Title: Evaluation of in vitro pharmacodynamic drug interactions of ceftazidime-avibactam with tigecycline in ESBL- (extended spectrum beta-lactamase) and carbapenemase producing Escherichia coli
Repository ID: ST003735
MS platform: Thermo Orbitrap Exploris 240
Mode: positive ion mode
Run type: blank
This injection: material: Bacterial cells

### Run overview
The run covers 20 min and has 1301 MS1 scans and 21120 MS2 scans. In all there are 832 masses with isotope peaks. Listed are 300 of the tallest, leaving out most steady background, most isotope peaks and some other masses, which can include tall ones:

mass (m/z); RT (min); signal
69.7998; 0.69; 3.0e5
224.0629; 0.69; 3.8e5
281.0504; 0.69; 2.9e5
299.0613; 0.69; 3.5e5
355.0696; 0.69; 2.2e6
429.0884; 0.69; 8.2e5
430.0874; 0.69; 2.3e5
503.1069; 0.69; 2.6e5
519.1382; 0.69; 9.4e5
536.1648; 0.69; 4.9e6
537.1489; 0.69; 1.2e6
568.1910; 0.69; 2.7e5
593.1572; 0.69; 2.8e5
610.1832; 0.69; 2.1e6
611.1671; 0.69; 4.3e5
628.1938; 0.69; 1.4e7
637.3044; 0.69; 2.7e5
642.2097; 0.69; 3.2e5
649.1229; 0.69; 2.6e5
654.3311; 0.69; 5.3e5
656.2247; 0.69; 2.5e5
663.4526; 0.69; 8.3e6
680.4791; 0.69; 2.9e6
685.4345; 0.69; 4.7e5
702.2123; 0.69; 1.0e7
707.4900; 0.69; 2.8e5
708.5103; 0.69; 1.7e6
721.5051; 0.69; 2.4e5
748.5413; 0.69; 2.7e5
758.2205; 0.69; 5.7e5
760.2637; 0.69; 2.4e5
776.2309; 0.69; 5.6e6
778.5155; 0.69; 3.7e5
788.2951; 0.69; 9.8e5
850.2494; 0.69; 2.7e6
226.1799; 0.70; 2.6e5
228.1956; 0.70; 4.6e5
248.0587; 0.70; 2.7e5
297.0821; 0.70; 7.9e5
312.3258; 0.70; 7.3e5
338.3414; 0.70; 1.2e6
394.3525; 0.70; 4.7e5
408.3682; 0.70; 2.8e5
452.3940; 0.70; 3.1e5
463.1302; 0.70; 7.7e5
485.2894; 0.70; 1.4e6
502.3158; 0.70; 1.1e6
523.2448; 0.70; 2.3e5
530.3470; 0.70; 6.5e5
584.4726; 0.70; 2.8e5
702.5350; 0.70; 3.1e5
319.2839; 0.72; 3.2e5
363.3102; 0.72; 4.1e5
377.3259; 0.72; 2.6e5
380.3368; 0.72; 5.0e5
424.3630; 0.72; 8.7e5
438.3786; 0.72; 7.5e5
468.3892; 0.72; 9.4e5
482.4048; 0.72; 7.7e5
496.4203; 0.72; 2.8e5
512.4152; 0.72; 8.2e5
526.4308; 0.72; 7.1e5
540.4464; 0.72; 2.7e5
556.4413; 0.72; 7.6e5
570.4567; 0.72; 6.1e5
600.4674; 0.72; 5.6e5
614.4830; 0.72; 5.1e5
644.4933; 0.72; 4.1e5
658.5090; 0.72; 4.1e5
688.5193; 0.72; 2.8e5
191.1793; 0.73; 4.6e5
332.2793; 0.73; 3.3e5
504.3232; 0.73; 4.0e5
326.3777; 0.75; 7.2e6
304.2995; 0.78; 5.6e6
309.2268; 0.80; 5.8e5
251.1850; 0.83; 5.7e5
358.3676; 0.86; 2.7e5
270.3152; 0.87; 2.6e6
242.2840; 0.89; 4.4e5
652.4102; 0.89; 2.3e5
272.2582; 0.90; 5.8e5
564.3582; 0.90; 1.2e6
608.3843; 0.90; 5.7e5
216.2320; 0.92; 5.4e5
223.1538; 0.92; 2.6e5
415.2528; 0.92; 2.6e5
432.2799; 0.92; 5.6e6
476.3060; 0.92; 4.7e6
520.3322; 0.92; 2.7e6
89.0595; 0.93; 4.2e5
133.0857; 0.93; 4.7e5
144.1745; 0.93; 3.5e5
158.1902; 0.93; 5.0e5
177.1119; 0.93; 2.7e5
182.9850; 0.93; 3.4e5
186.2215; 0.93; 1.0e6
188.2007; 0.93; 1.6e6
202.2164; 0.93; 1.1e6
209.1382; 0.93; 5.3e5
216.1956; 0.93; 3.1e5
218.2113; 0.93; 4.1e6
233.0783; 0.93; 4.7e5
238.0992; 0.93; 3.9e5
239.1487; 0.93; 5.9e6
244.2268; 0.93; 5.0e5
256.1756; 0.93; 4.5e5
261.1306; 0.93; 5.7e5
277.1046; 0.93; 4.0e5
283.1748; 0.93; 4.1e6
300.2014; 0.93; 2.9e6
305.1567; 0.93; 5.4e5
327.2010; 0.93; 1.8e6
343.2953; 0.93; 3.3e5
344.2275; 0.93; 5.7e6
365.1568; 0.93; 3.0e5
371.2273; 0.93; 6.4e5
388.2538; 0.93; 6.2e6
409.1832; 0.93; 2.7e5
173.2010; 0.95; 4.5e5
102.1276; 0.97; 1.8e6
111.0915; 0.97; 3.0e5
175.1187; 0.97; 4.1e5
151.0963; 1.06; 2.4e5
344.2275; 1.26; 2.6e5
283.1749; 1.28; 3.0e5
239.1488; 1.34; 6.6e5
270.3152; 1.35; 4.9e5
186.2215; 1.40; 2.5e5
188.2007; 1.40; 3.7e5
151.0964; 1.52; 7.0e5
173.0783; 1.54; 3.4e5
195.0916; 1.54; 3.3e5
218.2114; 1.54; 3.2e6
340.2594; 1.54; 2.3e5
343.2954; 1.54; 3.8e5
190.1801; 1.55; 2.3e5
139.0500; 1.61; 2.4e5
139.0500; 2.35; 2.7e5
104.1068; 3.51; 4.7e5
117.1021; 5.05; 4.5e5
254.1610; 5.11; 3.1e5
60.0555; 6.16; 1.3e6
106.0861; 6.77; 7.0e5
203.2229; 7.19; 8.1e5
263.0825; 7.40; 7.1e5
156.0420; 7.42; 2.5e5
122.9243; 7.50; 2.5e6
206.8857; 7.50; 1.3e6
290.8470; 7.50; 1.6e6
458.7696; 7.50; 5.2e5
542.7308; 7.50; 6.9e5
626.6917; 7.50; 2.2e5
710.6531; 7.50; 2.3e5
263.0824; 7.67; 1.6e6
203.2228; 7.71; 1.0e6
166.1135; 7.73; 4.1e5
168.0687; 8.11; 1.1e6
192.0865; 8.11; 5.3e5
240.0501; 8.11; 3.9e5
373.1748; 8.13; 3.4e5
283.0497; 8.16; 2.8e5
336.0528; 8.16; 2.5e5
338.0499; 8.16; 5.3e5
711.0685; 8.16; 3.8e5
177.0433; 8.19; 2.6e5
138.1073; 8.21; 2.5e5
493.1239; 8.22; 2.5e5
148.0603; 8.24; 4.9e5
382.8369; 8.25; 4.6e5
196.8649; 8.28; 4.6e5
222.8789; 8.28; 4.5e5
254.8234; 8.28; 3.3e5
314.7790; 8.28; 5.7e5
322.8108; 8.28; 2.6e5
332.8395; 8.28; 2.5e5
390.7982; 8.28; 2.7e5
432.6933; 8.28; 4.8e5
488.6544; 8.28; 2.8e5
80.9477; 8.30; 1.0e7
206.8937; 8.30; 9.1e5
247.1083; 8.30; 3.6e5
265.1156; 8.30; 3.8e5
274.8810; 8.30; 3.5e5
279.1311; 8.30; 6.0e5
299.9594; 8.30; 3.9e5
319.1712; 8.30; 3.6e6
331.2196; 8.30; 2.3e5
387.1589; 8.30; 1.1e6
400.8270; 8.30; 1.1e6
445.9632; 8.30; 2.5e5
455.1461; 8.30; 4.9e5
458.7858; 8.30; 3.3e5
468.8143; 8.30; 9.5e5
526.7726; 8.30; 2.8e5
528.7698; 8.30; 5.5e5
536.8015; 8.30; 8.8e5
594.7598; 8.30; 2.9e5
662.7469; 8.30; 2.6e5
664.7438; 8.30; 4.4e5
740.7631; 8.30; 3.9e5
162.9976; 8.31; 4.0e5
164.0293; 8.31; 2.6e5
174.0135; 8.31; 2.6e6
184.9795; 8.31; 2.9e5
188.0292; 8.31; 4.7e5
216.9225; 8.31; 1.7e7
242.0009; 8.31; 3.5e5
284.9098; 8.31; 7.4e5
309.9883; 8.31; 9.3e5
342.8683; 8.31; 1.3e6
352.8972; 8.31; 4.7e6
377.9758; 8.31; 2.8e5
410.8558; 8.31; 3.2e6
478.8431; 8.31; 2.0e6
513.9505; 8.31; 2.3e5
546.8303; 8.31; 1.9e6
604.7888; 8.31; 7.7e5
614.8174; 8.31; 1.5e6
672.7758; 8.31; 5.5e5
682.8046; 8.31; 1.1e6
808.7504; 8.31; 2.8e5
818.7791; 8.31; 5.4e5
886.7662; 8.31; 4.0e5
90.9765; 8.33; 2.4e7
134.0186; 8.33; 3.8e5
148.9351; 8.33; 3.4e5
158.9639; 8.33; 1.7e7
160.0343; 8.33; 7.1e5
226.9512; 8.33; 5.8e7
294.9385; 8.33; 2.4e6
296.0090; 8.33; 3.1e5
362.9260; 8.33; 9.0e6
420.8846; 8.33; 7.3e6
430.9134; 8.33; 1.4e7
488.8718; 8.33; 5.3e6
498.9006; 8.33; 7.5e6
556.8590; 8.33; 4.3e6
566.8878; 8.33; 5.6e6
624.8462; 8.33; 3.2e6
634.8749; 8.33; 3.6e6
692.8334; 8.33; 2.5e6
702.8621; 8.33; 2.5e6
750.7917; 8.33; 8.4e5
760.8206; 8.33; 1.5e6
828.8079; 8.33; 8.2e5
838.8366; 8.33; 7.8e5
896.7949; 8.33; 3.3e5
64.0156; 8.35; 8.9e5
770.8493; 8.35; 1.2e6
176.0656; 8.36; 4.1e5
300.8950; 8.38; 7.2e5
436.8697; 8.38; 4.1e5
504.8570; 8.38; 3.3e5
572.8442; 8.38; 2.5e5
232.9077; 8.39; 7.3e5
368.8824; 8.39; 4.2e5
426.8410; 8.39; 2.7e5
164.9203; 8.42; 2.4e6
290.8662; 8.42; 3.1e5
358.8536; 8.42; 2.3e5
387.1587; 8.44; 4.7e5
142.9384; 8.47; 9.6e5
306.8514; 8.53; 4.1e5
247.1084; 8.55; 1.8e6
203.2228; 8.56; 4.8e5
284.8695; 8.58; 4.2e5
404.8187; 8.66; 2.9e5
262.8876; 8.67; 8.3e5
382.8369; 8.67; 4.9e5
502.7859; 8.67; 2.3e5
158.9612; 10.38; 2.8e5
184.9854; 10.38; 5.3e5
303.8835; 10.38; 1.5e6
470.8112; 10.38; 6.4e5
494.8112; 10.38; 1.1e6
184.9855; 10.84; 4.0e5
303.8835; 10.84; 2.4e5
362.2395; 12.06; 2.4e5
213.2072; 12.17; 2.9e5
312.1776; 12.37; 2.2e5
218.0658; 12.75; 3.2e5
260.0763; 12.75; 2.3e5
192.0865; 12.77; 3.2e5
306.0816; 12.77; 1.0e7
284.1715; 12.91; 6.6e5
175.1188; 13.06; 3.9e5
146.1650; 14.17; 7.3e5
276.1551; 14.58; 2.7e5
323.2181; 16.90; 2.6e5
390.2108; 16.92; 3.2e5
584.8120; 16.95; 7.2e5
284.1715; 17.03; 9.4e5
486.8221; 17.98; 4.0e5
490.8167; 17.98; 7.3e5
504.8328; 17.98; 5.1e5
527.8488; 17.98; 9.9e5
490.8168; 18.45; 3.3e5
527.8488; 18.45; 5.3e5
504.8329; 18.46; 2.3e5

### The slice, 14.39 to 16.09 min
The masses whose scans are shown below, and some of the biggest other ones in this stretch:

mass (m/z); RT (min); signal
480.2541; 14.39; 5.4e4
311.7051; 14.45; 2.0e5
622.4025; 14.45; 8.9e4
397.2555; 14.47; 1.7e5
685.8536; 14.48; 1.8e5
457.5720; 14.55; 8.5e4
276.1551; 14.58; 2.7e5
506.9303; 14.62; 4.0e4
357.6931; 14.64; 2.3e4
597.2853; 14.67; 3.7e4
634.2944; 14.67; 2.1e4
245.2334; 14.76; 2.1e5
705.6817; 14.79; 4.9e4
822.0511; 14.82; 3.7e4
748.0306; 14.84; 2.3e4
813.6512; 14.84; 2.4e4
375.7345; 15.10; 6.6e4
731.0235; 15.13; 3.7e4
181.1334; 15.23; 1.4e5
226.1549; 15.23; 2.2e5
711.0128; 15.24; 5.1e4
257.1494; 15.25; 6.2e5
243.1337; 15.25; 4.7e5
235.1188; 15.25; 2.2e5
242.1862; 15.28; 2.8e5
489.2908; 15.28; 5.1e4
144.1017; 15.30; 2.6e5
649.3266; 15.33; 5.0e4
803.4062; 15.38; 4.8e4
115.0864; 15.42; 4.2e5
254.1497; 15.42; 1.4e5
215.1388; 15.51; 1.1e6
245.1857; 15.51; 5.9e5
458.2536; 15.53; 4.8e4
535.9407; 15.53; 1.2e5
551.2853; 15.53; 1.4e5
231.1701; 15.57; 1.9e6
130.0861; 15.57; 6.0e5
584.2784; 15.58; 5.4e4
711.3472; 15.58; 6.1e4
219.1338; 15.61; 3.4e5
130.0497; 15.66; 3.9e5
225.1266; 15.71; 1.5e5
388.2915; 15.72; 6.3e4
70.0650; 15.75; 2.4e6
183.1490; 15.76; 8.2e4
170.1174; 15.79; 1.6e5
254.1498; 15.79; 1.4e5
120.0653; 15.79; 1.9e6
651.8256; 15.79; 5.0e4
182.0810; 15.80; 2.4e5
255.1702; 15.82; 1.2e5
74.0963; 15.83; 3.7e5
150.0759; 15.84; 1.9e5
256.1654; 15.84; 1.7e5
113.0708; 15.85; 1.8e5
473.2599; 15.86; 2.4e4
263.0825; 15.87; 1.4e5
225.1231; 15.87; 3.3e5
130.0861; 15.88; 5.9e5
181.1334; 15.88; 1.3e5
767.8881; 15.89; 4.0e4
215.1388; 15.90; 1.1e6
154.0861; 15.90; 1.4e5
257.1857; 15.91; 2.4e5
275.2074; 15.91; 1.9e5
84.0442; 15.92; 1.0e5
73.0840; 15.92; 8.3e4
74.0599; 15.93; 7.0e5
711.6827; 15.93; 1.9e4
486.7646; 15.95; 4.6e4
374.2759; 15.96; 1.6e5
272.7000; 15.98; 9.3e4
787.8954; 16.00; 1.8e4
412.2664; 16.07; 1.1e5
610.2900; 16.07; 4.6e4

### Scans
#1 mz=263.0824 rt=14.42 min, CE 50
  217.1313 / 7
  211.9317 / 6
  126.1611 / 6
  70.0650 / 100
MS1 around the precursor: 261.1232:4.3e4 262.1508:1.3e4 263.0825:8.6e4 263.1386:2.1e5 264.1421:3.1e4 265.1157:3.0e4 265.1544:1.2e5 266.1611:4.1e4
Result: Ion formula C8H20KN2O3S+; adduct and structure open. Likely class: Organic sulfonic acids and derivatives. This ion alone may not settle the call.
Annotated peaks: 70.0650 = C4H8N+

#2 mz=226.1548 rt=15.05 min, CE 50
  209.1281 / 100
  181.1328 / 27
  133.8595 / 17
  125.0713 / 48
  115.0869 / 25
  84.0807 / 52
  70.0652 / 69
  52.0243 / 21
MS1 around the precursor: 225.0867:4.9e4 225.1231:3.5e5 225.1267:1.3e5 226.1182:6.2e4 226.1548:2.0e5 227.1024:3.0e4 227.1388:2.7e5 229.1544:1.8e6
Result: Ion C11H20N3O2+, likely [M+H]+ of C11H19N3O2; structure open. Likely class: Carboxylic acids and derivatives.
Annotated peaks: 70.0652 = C4H8N+ | 84.0807 = C5H10N+ | 115.0869 = C5H11N2O+ | 125.0713 = C6H9N2O+ | 181.1328 = C10H17N2O+ | 209.1281 = C11H17N2O2+

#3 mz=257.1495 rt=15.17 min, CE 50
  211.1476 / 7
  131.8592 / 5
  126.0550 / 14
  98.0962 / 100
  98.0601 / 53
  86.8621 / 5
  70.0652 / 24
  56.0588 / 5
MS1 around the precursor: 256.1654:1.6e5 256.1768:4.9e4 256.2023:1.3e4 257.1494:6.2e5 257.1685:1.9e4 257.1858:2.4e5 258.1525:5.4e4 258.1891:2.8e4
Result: Ion C12H21N2O4+, likely [M+H]+ of C12H20N2O4; structure open. Likely class: Carboxylic acids and derivatives.
Annotated peaks: 70.0652 = C4H8N+ | 98.0601 = C5H8NO+ | 98.0962 = C6H12N+ | 126.0550 = C6H8NO2+
Structure candidates for C12H20N2O4 [M+H]+, most likely first: CCC(C)C(NC(=O)CN1CCCC1=O)C(=O)O: 10% | CC(C)CC(NC(=O)C1CCCN1C=O)C(=O)O (in silico): 6% | CCC(C)C(NC(=O)C1CCCN1C=O)C(=O)O (in silico): 5% | CC(C)CC(NC(=O)CN1CCCC1=O)C(=O)O: 3% | something else: 76%

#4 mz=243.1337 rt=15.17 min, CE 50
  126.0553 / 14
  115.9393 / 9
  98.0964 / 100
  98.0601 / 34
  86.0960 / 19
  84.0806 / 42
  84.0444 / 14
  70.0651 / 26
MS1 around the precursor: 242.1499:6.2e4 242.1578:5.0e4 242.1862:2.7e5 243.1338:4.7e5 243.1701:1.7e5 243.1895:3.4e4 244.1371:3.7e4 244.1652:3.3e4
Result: Ion formula C11H19N2O4+; adduct and structure open.
Annotated peaks: 70.0651 = C4H8N+ | 84.0444 = C4H6NO+ | 84.0806 = C5H10N+ | 86.0960 = C5H12N+ | 98.0601 = C5H8NO+ | 98.0964 = C6H12N+ | 126.0553 = C6H8NO2+

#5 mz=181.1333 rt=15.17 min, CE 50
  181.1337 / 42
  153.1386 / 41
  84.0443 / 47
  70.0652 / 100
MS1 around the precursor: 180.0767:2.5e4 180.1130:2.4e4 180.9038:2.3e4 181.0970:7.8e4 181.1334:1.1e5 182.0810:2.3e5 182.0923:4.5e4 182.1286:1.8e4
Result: Ion formula C10H17N2O+; adduct and structure open.
Annotated peaks: 70.0652 = C4H8N+ | 84.0443 = C4H6NO+ | 153.1386 = C9H17N2+ | 181.1337 = C10H17N2O+ (precursor)

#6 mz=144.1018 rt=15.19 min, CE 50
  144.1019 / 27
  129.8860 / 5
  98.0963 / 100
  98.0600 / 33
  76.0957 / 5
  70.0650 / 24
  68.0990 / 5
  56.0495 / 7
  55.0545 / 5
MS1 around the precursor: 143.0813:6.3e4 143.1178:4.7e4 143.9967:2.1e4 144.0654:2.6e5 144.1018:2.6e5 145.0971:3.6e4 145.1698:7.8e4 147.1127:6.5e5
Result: Ion formula C7H14NO2+; adduct and structure open.
Annotated peaks: 55.0545 = C4H7+ | 56.0495 = C3H6N+ | 70.0650 = C4H8N+ | 98.0600 = C5H8NO+ | 98.0963 = C6H12N+ | 144.1019 = C7H14NO2+ (precursor)

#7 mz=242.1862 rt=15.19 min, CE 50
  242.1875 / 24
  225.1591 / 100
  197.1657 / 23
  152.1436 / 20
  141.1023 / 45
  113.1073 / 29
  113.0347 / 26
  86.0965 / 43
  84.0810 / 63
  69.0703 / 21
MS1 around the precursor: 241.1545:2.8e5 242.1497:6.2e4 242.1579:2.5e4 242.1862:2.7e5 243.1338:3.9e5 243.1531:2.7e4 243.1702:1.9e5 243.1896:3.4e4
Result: Ion C12H24N3O2+, likely [M+H]+ of C12H23N3O2; structure open.
Annotated peaks: 69.0703 = C5H9+ | 84.0810 = C5H10N+ | 86.0965 = C5H12N+ | 113.0347 = C4H5N2O2+ | 113.1073 = C6H13N2+ | 141.1023 = C7H13N2O+ | 152.1436 = C10H18N+ | 225.1591 = C12H21N2O2+ | 242.1875 = C12H24N3O2+ (precursor)
Structure candidates for C12H23N3O2 [M+H]+, most likely first: 3-(4-aminobutyl)-6-(2-methylpropyl)piperazine-2,5-dione, CC(C)CC1NC(=O)C(CCCCN)NC1=O: 34% | 3-(4-aminobutyl)-6-[(2S)-butan-2-yl]piperazine-2,5-dione, CCC(C)C1NC(=O)C(CCCCN)NC1=O (in silico): 12% | something else: 54%

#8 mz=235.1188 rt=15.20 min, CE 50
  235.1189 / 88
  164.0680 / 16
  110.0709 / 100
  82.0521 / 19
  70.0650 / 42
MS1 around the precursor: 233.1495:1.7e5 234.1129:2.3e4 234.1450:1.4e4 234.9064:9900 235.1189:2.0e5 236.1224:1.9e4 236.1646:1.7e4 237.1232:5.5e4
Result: Cyclo(his-pro), O=C1C(Cc2cnc[nH]2)N=C(O)C2CCCN12; C11H14N4O2, [M+H]+. No standard was run. Likely class: Carboxylic acids and derivatives.
Annotated peaks: 70.0650 = C4H8N+ pyrrolinium (proline/pyrrolidine immonium) | 110.0709 = C5H8N3+ histidine immonium | 235.1189 = C11H15N4O2+ (precursor)
Structure candidates for C11H14N4O2 [M+H]+, most likely first: Cyclo(his-pro), O=C1C(Cc2cnc[nH]2)N=C(O)C2CCCN12: 96% | something else: 4%

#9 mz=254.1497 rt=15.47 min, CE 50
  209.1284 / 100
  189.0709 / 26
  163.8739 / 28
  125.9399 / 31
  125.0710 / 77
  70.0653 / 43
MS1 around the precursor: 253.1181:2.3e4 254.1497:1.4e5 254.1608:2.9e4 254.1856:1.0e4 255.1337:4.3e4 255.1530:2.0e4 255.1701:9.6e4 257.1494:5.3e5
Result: Tentative composition C12H20N3O3+. A better scan would help confirm this.
Annotated peaks: 70.0653 = C4H8N+ | 125.0710 = C6H9N2O+ | 209.1284 = C11H17N2O2+

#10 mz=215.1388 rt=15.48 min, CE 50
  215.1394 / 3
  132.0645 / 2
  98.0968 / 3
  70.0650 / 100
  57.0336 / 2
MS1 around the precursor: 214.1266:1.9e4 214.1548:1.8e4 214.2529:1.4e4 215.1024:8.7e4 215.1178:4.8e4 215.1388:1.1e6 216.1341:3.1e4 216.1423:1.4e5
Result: Likely H-Pro-Val-OH, CC(C)C(NC(=O)C1CCCN1)C(=O)O or a close isomer (C10H18N2O3, [M+H]+). Likely class: Carboxylic acids and derivatives.
Annotated peaks: 70.0650 = C4H8N+ | 215.1394 = C10H19N2O3+ (precursor)

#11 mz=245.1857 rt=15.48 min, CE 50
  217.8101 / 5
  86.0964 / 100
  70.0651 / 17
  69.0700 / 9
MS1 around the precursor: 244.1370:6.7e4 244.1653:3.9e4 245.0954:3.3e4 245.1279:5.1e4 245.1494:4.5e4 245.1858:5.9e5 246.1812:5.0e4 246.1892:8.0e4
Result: [M+H]+ of C12H24N2O3; a weak lead is H-Leu-Ile-OH, CCC(C)C(NC(=O)C(N)CC(C)C)C(=O)O or something close to it. Likely class: Carboxylic acids and derivatives.
Annotated peaks: 69.0700 = C5H9+ | 70.0651 = C4H8N+ | 86.0964 = C5H12N+

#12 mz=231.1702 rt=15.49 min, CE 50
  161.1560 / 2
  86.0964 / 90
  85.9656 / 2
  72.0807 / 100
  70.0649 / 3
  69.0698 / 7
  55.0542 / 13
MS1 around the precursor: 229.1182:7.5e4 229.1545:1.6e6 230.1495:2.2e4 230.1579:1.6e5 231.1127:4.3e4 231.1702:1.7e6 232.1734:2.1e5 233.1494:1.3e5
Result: [M+H]+ of C11H22N2O3; a weak lead is ValylIsoleucine, CCC(C)C(NC(=O)C(N)C(C)C)C(=O)O or something close to it. Likely class: Carboxylic acids and derivatives.
Annotated peaks: 55.0542 = C4H7+ | 69.0698 = C5H9+ | 72.0807 = C4H10N+ | 86.0964 = C5H12N+

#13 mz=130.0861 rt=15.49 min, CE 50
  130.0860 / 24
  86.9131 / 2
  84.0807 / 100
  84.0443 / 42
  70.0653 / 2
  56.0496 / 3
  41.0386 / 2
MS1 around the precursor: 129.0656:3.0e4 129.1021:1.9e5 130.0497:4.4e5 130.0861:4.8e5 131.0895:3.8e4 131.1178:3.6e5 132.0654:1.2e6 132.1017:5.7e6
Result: [M+H]+ of C6H11NO2; best candidate, uncertain: Pipecolic acid, O=C(O)C1CCCCN1. Likely class: Carboxylic acids and derivatives.
Annotated peaks: 84.0443 = C4H6NO+ | 84.0807 = C5H10N+ | 130.0860 = C6H12NO2+ (precursor)
Structure candidates for C6H11NO2 [M+H]+, most likely first: Pipecolic acid, O=C(O)C1CCCCN1: 70% | something else: 30%

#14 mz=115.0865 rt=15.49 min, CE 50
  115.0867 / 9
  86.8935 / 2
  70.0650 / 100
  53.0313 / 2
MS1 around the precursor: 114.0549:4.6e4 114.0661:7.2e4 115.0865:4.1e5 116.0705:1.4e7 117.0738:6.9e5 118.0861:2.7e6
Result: Ion C5H11N2O+, likely [M+H]+ of C5H10N2O; structure open. Likely class: Carboxylic acids and derivatives.
Annotated peaks: 70.0650 = C4H8N+ | 115.0867 = C5H11N2O+ (precursor)
Structure candidates for C5H10N2O [M+H]+, most likely first: prolinamide, NC(=O)C1CCCN1: 25% | something else: 75%

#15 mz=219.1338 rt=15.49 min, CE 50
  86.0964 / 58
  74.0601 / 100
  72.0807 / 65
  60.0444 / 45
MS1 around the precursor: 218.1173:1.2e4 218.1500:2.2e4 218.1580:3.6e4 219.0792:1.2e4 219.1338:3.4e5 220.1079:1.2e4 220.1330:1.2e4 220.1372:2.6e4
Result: Ion C9H19N2O4+, likely [M+H]+ of C9H18N2O4; structure open. Likely class: Carboxylic acids and derivatives.
Annotated peaks: 60.0444 = C2H6NO+ | 72.0807 = C4H10N+ | 74.0601 = C3H8NO+ | 86.0964 = C5H12N+

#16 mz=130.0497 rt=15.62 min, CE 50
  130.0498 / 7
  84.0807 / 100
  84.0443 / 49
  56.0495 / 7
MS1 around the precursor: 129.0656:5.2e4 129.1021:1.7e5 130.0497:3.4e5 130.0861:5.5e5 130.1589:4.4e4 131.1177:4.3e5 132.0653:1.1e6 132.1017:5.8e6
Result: Ion formula C5H8NO3+; adduct and structure open. Some main peaks are unassigned, so the spectrum may be mixed. The spectrum may be mixed.

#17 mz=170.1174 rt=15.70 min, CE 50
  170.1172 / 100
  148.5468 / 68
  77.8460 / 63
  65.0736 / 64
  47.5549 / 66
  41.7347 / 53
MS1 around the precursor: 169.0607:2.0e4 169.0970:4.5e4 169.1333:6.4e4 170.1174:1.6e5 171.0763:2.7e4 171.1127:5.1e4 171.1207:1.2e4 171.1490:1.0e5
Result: Ion formula C9H16NO2+; adduct and structure open. A better scan would help confirm this. Some main peaks are unassigned, so the spectrum may be mixed.

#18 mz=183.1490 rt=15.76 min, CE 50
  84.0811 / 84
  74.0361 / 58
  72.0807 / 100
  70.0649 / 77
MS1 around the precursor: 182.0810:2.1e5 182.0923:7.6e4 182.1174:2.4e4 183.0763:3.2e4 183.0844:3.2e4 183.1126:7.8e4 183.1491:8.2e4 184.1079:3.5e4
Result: Ion C10H19N2O+, likely [M+H]+ of C10H18N2O; structure open. Likely class: Carboxylic acids and derivatives. The spectrum may be mixed.
Annotated peaks: 70.0649 = C4H8N+ | 72.0807 = C4H10N+ | 84.0811 = C5H10N+

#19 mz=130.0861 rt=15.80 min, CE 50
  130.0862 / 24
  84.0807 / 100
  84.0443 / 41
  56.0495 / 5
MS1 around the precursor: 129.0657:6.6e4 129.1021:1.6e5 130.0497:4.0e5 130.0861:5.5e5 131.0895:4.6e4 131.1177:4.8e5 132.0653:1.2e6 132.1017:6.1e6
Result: Ion formula C6H12NO2+; adduct and structure open. Likely class: Carboxylic acids and derivatives.
Annotated peaks: 56.0495 = C3H6N+ | 84.0443 = C4H6NO+ | 84.0807 = C5H10N+ | 130.0862 = C6H12NO2+ (precursor)

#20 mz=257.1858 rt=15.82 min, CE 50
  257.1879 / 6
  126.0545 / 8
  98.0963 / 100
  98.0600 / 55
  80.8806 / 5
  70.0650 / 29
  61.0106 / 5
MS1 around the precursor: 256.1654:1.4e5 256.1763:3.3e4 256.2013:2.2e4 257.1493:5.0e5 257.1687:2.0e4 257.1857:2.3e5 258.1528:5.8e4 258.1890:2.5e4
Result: Tentative composition C13H25N2O3+. The spectrum may be mixed.
Annotated peaks: 70.0650 = C4H8N+ | 98.0600 = C5H8NO+ | 98.0963 = C6H12N+ | 126.0545 = C6H8NO2+ | 257.1879 = C13H25N2O3+ (precursor)

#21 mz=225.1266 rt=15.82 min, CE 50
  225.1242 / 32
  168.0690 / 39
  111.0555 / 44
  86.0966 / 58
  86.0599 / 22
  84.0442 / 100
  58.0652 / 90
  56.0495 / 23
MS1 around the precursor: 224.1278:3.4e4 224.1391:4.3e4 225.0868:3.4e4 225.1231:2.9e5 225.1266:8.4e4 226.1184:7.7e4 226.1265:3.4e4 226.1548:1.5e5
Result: By mass alone: 86.0966 C5H12N+, 58.0652 C3H8N+. The spectrum may be mixed.

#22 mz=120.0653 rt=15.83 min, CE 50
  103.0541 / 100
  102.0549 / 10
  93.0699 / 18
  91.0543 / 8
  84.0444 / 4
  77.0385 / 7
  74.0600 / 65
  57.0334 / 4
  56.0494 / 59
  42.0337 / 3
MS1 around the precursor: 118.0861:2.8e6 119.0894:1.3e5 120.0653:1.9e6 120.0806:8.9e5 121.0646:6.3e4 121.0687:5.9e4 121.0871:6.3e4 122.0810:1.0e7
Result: Ion formula C4H10NO3+; adduct and structure open. Likely class: Carboxylic acids and derivatives.
Annotated peaks: 56.0494 = C3H6N+ | 74.0600 = C3H8NO+ | 84.0444 = C4H6NO+ | 102.0549 = C4H8NO2+

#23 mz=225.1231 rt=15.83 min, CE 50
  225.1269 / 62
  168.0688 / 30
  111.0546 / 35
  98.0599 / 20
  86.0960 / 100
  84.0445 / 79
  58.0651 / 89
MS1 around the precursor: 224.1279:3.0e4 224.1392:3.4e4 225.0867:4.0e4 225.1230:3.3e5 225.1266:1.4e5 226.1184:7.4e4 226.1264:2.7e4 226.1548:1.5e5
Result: Ranked ion formulas (unconfirmed): C11H17N2O3+, score 0.84. The first would be C11H16N2O3 as [M+H]+. If C11H17N2O3+: assigned ions: 111.0546 C5H7N2O+, 98.0599 C5H8NO+, 86.0960 C5H12N+, 84.0445 C4H6NO+, 58.0651 C3H8N+.

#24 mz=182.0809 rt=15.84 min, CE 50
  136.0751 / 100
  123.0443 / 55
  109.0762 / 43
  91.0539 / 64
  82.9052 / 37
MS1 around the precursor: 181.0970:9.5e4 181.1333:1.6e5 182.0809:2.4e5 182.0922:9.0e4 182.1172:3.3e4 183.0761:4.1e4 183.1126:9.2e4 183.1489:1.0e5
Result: Ion C9H12NO3+, likely [M+H]+ of C9H11NO3; structure open.
Annotated peaks: 91.0539 = C7H7+ | 123.0443 = C7H7O2+ | 136.0751 = C8H10NO+
Structure candidates for C9H11NO3 [M+H]+, most likely first: 3-Hydroxyphenylalanine, NC(Cc1cccc(O)c1)C(=O)O: 26% | Tyrosine, NC(Cc1ccc(O)cc1)C(=O)O: 10% | something else: 64%

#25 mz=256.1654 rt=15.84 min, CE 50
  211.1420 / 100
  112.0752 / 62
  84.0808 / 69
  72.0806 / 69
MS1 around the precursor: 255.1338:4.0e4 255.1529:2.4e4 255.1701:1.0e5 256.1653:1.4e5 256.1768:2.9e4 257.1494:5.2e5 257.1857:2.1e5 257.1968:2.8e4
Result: Tentative composition C12H22N3O3+. Likely class: Carboxylic acids and derivatives.
Annotated peaks: 72.0806 = C4H10N+ | 84.0808 = C5H10N+ | 112.0752 = C6H10NO+

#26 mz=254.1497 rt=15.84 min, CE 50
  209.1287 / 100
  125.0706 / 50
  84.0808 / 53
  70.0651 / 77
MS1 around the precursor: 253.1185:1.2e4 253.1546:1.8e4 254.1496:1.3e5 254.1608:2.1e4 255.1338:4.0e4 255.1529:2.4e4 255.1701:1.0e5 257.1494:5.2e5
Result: Ion formula C12H20N3O3+; adduct and structure open. Likely class: Carboxylic acids and derivatives. A better scan would help confirm this.
Annotated peaks: 70.0651 = C4H8N+ | 84.0808 = C5H10N+ | 125.0706 = C6H9N2O+ | 209.1287 = C11H17N2O2+

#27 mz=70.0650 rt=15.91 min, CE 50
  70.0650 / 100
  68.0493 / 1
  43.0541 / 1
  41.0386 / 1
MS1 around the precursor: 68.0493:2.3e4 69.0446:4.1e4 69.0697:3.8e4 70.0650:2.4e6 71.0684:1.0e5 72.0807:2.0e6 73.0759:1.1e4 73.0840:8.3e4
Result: Ion formula C4H8N+; adduct and structure open. May be an in-source fragment.
Annotated peaks: 41.0386 = C3H5+ | 43.0541 = C3H7+ | 70.0650 = C4H8N+ (precursor)

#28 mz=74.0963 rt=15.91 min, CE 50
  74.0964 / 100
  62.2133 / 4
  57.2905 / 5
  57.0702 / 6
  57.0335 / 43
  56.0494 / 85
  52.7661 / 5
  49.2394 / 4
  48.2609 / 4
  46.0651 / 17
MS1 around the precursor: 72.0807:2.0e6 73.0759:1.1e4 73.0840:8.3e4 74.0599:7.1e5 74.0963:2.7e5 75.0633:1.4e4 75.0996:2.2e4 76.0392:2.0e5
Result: Ion C4H12N+, likely [M+H]+ of C4H11N; structure open. The spectrum may be mixed.

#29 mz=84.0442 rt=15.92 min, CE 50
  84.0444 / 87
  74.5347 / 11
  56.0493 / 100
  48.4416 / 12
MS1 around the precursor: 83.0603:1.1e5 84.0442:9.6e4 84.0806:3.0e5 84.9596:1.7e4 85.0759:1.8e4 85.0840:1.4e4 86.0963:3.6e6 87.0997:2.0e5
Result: Ion formula C4H6NO+; adduct and structure open. A better scan would help confirm this. The spectrum may be mixed.
Annotated peaks: 56.0493 = C3H6N+ | 84.0444 = C4H6NO+ (precursor)

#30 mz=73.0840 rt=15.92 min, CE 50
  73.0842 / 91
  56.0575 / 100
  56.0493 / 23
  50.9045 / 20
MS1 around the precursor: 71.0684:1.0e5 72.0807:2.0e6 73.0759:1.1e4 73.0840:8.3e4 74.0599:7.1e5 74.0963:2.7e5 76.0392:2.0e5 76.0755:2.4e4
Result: Ion formula C4H10N+; adduct and structure open. The selected precursor is its M+1 isotope peak.

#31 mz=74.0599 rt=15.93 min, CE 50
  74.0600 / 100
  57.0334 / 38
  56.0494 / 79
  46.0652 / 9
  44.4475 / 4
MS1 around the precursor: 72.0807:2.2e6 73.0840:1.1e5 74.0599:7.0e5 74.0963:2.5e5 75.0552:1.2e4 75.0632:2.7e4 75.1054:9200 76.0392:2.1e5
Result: Ion C3H8NO+, likely [M+H]+ of C3H7NO; structure open.
Annotated peaks: 46.0652 = C2H8N+ | 56.0494 = C3H6N+ | 57.0334 = C3H5O+ | 74.0600 = C3H8NO+ (precursor)
Structure candidates for C3H7NO [M+H]+, most likely first: Aminoacetone, CC(=O)CN: 39% | Propanamide, CCC(N)=O: 9% | 2-aminoprop-2-en-1-ol, C=C(N)CO: 3% | something else: 49%

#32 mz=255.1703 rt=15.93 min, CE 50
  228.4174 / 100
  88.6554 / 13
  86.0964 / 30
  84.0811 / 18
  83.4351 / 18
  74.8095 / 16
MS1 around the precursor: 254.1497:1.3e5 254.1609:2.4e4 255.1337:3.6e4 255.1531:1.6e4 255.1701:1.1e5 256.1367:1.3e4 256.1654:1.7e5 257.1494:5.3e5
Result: Ion formula C13H23N2O3+; adduct and structure open. A better scan would help confirm this. Some main peaks are unassigned, so the spectrum may be mixed.

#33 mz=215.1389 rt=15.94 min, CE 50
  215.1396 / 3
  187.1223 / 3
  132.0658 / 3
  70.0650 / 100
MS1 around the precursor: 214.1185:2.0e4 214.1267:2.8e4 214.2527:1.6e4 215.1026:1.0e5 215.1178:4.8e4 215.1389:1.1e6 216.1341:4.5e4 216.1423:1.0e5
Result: Likely H-Pro-Val-OH, CC(C)C(NC(=O)C1CCCN1)C(=O)O or a close isomer (C10H18N2O3, [M+H]+). Likely class: Carboxylic acids and derivatives.
Annotated peaks: 70.0650 = C4H8N+ | 215.1396 = C10H19N2O3+ (precursor)

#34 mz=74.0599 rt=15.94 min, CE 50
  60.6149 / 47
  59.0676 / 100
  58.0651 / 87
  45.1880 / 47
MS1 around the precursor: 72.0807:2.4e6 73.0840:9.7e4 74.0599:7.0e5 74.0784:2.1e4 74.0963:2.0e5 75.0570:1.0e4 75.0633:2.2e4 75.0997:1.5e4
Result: Ion formula C3H8NO+; adduct and structure open. A better scan would help confirm this. Some main peaks are unassigned, so the spectrum may be mixed.

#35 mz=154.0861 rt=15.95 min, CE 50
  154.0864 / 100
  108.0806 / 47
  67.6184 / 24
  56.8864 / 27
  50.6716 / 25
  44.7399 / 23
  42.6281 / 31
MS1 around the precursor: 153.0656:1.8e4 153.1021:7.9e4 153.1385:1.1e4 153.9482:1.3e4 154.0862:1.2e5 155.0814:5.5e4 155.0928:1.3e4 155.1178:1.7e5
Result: Ion formula C8H12NO2+; adduct and structure open. A better scan would help confirm this.

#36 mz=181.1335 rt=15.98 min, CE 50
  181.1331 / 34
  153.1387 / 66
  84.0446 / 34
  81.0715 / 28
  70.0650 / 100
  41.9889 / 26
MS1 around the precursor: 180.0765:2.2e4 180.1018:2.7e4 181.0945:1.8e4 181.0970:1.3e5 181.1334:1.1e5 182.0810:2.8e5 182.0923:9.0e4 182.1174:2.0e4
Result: Ion C10H17N2O+, likely [M+H]+ of C10H16N2O; structure open. The spectrum may be mixed.
Annotated peaks: 70.0650 = C4H8N+ | 84.0446 = C4H6NO+ | 153.1387 = C9H17N2+ | 181.1331 = C10H17N2O+ (precursor)
Structure candidates for C10H16N2O [M+H]+, most likely first: 2-(3,4-dihydro-2H-pyrrol-4-yl)piperidine-1-carbaldehyde, O=CN1CCCCC1C1C=NCC1: 18% | Smipine, O=CN1CCCCC1C1=NCCC1: 6% | CN1C=CN(C=O)C(C2CCC2)C1 (in silico): 3% | something else: 73%

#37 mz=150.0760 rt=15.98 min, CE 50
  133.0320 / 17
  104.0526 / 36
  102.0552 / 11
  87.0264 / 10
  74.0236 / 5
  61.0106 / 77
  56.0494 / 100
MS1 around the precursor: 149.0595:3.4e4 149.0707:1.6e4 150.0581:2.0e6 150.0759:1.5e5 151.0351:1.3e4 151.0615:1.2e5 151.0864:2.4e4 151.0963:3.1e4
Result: Ion C5H12NO4+, likely [M+H]+ of C5H11NO4; structure open. Some main peaks are unassigned, so the spectrum may be mixed. The spectrum may be mixed.

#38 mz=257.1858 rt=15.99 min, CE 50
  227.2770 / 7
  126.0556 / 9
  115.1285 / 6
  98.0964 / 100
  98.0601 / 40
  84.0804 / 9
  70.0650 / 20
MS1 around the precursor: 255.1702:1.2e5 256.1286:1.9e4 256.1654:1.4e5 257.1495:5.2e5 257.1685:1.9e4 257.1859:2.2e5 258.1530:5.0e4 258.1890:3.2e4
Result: Tentative composition C13H25N2O3+. The spectrum may be mixed.
Annotated peaks: 70.0650 = C4H8N+ | 84.0804 = C5H10N+ | 98.0601 = C5H8NO+ | 98.0964 = C6H12N+ | 126.0556 = C6H8NO2+

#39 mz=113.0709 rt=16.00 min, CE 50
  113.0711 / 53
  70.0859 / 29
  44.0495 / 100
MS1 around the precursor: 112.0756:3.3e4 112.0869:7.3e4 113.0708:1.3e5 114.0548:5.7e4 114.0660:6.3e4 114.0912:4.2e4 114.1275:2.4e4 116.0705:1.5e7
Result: Tentative composition C5H9N2O+.
Annotated peaks: 44.0495 = C2H6N+ | 113.0711 = C5H9N2O+ (precursor)
Structure candidates for C5H8N2O [M+H]+, most likely first: 1,2-dimethylimidazol-4-ol, Cc1nc(O)cn1C: 16% | 2,4-dimethyl-1,2-dihydroimidazol-5-one, CC1=NC(C)NC1=O: 10% | something else: 74%

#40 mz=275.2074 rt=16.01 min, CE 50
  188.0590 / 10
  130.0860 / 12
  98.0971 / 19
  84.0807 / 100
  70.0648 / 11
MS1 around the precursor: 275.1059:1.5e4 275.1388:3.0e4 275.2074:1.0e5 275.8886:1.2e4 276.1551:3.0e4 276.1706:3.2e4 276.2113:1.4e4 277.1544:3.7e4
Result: Ion C12H27N4O3+, likely [M+H]+ of C12H26N4O3; structure open. Likely class: Carboxylic acids and derivatives.
Annotated peaks: 70.0648 = C4H8N+ | 84.0807 = C5H10N+ | 98.0971 = C6H12N+ | 130.0860 = C6H12NO2+

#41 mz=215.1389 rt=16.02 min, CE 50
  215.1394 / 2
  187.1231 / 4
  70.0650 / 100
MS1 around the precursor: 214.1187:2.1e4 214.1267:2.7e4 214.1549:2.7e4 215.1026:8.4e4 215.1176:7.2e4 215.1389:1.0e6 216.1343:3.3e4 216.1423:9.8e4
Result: Likely H-Pro-Val-OH, CC(C)C(NC(=O)C1CCCN1)C(=O)O or a close isomer (C10H18N2O3, [M+H]+). Likely class: Carboxylic acids and derivatives.
Annotated peaks: 70.0650 = C4H8N+ | 215.1394 = C10H19N2O3+ (precursor)

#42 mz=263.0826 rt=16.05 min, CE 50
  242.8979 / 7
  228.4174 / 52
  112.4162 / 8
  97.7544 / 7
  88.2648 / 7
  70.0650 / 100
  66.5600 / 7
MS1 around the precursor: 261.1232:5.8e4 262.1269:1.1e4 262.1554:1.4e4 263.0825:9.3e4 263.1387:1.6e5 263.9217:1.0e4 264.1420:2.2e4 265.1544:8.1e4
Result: Tentative composition C8H20KN2O3S+. This ion alone may not settle the call. The spectrum may be mixed.
Annotated peaks: 70.0650 = C4H8N+

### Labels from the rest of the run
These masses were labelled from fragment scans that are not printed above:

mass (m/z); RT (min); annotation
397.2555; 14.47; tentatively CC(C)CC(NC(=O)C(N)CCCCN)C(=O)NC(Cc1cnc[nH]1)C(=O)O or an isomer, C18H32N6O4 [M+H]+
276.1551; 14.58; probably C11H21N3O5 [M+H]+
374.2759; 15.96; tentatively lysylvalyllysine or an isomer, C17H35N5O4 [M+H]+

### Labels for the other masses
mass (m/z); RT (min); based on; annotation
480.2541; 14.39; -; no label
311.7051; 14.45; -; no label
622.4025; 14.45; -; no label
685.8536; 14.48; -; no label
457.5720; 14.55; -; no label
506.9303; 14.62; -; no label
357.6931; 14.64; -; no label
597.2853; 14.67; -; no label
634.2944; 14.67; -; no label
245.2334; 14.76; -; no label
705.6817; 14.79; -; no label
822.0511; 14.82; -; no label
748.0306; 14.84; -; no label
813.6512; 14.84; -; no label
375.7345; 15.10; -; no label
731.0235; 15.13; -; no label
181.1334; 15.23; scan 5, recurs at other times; C10H17N2O+ (perhaps background, or a peak's tail)
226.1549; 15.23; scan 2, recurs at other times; probably C11H19N3O2 [M+H]+ (perhaps background, or a peak's tail)
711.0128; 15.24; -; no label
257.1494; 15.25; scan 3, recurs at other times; probably C12H20N2O4 [M+H]+ (perhaps background, or a peak's tail)
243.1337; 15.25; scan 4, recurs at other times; C11H19N2O4+ (perhaps background, or a peak's tail)
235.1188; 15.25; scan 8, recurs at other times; Cyclo(his-pro), C11H14N4O2 [M+H]+ (perhaps background, or a peak's tail)
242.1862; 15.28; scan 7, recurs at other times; probably C12H23N3O2 [M+H]+ (perhaps background, or a peak's tail)
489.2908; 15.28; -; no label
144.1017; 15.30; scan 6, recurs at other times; C7H14NO2+ (perhaps background, or a peak's tail)
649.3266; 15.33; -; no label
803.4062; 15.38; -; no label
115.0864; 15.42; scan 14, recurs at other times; probably C5H10N2O [M+H]+ (perhaps background, or a peak's tail)
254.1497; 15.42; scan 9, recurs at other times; tentatively C12H20N3O3+ (perhaps background, or a peak's tail)
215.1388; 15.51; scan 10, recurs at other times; likely H-Pro-Val-OH or an isomer, C10H18N2O3 [M+H]+ (perhaps background, or a peak's tail)
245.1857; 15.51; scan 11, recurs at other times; tentatively H-Leu-Ile-OH or an isomer, C12H24N2O3 [M+H]+ (perhaps background, or a peak's tail)
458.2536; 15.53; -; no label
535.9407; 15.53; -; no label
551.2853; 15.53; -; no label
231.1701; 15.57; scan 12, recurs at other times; tentatively ValylIsoleucine or an isomer, C11H22N2O3 [M+H]+ (perhaps background, or a peak's tail)
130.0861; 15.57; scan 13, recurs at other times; tentatively Pipecolic acid, C6H11NO2 [M+H]+ (perhaps background, or a peak's tail)
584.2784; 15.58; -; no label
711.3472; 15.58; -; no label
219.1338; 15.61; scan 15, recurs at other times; probably C9H18N2O4 [M+H]+ (perhaps background, or a peak's tail)
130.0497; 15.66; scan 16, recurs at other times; probably C5H8NO3+ (the spectrum may be mixed) (perhaps background, or a peak's tail)
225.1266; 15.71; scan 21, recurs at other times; no label (perhaps background, or a peak's tail)
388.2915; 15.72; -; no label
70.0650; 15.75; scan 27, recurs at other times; C4H8N+ (perhaps background, or a peak's tail)
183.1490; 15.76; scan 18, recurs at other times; probably C10H18N2O [M+H]+ (the spectrum may be mixed) (perhaps background, or a peak's tail)
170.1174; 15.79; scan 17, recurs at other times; probably C9H16NO2+ (the spectrum may be mixed) (perhaps background, or a peak's tail)
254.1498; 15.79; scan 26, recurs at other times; probably C12H20N3O3+ (perhaps background, or a peak's tail)
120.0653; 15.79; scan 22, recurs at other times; C4H10NO3+ (perhaps background, or a peak's tail)
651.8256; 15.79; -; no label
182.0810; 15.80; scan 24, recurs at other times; probably C9H11NO3 [M+H]+ (perhaps background, or a peak's tail)
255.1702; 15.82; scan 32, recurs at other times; probably C13H23N2O3+ (the spectrum may be mixed) (perhaps background, or a peak's tail)
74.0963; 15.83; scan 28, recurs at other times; probably C4H11N [M+H]+ (the spectrum may be mixed) (perhaps background, or a peak's tail)
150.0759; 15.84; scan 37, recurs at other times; probably C5H11NO4 [M+H]+ (the spectrum may be mixed) (perhaps background, or a peak's tail)
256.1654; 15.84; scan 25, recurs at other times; tentatively C12H22N3O3+ (perhaps background, or a peak's tail)
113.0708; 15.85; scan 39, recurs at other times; tentatively C5H9N2O+ (perhaps background, or a peak's tail)
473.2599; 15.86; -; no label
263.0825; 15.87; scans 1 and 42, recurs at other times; probably C8H20KN2O3S+ (perhaps background, or a peak's tail)
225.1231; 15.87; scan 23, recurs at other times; no label (perhaps background, or a peak's tail)
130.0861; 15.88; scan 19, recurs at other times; C6H12NO2+ (perhaps background, or a peak's tail)
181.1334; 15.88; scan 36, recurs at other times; probably C10H16N2O [M+H]+ (the spectrum may be mixed) (perhaps background, or a peak's tail)
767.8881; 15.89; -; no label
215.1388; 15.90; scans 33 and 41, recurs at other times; likely H-Pro-Val-OH or an isomer, C10H18N2O3 [M+H]+ (perhaps background, or a peak's tail)
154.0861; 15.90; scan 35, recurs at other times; probably C8H12NO2+ (perhaps background, or a peak's tail)
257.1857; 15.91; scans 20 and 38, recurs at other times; tentatively C13H25N2O3+ (the spectrum may be mixed) (perhaps background, or a peak's tail)
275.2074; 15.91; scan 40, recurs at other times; probably C12H26N4O3 [M+H]+ (perhaps background, or a peak's tail)
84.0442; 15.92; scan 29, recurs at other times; probably C4H6NO+ (the spectrum may be mixed) (perhaps background, or a peak's tail)
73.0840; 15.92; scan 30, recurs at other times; perhaps an isotope peak of C4H10N+ (perhaps background, or a peak's tail)
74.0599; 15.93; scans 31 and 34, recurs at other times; probably C3H7NO [M+H]+ (perhaps background, or a peak's tail)
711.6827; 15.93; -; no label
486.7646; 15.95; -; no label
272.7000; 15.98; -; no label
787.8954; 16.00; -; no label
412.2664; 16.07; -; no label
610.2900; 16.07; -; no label